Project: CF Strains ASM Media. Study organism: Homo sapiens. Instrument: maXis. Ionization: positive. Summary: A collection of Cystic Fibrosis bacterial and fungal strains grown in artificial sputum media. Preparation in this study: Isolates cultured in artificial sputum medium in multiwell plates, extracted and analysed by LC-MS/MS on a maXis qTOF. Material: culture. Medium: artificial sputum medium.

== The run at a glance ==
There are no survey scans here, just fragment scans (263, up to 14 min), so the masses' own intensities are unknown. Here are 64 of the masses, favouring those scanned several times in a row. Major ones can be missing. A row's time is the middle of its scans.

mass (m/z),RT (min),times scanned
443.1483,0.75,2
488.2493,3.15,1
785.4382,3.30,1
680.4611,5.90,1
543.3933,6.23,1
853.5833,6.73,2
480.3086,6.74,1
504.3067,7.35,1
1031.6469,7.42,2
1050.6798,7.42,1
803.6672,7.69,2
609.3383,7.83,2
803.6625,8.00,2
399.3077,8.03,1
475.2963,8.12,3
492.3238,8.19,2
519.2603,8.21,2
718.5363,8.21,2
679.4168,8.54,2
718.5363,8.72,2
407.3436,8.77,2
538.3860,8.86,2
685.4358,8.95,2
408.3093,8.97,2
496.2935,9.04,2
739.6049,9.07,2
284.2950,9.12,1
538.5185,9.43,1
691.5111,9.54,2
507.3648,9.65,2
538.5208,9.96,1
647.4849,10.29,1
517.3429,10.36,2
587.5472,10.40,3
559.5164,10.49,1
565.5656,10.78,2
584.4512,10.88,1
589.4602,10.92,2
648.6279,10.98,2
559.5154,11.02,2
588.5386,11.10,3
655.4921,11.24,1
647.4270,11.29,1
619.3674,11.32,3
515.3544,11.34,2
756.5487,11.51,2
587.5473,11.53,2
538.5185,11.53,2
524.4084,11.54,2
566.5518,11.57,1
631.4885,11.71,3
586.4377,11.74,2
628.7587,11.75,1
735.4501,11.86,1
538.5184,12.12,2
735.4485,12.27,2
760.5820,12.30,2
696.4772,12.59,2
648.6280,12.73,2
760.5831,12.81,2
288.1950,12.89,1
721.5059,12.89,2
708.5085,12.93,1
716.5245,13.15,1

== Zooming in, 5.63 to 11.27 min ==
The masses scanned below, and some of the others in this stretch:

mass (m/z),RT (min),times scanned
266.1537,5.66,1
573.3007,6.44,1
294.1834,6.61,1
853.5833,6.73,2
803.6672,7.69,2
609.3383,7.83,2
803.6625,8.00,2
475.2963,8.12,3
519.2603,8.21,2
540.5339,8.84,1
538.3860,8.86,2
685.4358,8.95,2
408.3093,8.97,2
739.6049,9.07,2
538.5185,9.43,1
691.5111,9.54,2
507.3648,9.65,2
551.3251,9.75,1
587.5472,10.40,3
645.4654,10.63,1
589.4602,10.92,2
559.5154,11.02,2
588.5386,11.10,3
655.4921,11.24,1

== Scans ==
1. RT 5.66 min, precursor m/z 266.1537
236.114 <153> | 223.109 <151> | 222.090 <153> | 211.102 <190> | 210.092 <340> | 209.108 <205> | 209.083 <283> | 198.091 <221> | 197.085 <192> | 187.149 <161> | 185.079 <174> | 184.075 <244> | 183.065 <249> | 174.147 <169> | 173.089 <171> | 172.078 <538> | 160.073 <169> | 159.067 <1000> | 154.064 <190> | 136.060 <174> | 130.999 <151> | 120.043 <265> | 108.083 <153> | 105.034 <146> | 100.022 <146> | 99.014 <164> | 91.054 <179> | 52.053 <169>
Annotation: Neutral losses: C4H8 to 210.092, C5H8 to 198.091. Assigned ions: 210.092 C14H12NO+, 184.075 C12H10NO+. C18H20NO+; most likely C18H19NO as [M+H]+. No structure assigned. Much of the strong signal is not assigned to this ion.

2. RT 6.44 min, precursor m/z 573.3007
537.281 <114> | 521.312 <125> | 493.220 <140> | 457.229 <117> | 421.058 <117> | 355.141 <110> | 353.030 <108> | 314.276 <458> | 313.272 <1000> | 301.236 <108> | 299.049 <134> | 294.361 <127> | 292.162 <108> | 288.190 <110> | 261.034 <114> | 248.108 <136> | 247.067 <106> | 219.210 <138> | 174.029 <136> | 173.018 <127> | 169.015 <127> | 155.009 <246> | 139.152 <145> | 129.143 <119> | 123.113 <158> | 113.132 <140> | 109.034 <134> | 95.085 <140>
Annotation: Neutral losses: 2 H2O to 537.281. Assigned ions: 493.220 C22H38O10P+, 313.272 C19H37O3+, 219.210 C16H27+, 155.009 C3H8O5P+, 113.132 C8H17+, 95.085 C7H11+. A weak lead: LPI 16:0, C25H49O12P, [M+H]+.

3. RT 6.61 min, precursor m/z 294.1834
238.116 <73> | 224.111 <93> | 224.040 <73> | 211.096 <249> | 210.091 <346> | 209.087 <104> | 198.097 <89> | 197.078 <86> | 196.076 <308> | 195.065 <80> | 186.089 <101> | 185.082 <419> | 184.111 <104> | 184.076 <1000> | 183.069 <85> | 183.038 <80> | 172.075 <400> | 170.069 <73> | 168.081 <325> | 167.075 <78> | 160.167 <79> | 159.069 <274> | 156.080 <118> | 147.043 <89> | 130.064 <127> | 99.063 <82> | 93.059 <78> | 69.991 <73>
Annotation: Tentative formulas, best first: C20H24NO+ 0.56. The first would be C20H23NO as [M+H]+. Under C20H24NO+: peaks explained: 210.091 C14H12NO+, 184.076 C12H10NO+, 172.075 C11H10NO+, 168.081 C12H10N+.

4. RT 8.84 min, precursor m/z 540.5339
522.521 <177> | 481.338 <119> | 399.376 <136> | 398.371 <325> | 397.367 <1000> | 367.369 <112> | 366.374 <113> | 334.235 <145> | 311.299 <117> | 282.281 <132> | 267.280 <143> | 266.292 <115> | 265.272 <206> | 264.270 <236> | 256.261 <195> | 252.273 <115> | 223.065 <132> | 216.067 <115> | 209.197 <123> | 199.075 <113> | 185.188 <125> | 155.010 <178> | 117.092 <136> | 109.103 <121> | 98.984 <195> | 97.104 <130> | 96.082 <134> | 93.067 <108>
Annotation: Neutral losses: H2O to 522.521. Peaks explained: 522.521 C34H68NO2+, 397.367 C25H49O3+, 366.374 C24H48NO+, 282.281 C18H36NO+, 264.270 C18H34N+, 117.092 C6H13O2+. Best ion formula, uncertain: C34H70NO3+. Much of the strong signal is not assigned to this ion.

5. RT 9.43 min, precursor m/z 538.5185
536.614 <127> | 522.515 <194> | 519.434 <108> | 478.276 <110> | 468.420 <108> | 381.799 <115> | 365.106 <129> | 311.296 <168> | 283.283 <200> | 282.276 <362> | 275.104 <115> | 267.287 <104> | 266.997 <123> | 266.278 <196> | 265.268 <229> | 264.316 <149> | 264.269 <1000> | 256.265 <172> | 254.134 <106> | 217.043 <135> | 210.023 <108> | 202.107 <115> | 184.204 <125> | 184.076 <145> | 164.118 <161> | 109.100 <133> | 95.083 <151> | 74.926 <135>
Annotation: Assigned ions: 311.296 C20H39O2+, 264.269 C18H34N+, 256.265 C16H34NO+. Likely the lipid Cer 34:1;O2 (C34H67NO3, [M+H]+). Much of the strong signal is not assigned to this ion.

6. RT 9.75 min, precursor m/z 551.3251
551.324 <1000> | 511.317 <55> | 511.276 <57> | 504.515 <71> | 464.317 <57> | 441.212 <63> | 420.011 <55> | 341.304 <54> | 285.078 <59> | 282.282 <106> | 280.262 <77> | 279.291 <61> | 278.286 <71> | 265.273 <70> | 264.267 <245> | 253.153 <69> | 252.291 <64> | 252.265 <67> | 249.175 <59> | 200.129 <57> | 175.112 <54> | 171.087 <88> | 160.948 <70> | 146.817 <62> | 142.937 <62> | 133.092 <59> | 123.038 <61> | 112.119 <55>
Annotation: Low-mass fragments fit 171.087 C6H11N4O2+.

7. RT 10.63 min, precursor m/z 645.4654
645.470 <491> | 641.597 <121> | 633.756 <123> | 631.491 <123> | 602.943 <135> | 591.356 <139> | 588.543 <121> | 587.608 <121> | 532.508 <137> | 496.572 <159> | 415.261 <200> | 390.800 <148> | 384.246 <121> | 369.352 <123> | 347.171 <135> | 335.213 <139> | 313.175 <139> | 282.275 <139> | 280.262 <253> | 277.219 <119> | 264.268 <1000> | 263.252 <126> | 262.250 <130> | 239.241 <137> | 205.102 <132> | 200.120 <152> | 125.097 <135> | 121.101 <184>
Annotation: Low-mass fragments fit 125.097 C8H13O+, 121.101 C9H13+.

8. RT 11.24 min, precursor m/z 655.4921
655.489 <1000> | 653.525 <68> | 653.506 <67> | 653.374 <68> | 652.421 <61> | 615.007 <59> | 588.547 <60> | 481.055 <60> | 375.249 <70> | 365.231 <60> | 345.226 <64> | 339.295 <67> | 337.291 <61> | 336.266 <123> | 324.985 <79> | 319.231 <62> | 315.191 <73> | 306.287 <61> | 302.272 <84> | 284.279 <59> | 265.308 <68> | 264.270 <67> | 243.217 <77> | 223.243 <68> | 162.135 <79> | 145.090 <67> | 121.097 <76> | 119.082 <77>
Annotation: Best ion formula, uncertain: C39H68NaO6+. This spectrum alone may not be enough to confirm it.

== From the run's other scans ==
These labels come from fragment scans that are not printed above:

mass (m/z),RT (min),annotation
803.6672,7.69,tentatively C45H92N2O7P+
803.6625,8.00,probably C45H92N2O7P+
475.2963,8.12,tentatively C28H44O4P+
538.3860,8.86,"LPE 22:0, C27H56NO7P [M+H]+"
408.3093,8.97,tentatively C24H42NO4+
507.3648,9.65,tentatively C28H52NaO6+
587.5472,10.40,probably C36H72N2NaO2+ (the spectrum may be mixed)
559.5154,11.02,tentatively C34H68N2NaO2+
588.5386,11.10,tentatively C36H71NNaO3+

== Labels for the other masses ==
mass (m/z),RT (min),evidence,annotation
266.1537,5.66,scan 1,probably C18H19NO [M+H]+ (the spectrum may be mixed)
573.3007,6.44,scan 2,"tentatively LPI 16:0, C25H49O12P [M+H]+"
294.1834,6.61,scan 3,not assigned
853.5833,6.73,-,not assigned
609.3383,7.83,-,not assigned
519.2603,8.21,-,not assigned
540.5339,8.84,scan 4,tentatively C34H70NO3+ (the spectrum may be mixed)
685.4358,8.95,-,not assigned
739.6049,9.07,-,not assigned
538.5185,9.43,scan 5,"likely Cer 34:1;O2, C34H67NO3 [M+H]+ (the spectrum may be mixed)"
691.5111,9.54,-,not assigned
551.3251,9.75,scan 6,not assigned
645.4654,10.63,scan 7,not assigned
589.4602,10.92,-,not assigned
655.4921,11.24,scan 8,tentatively C39H68NaO6+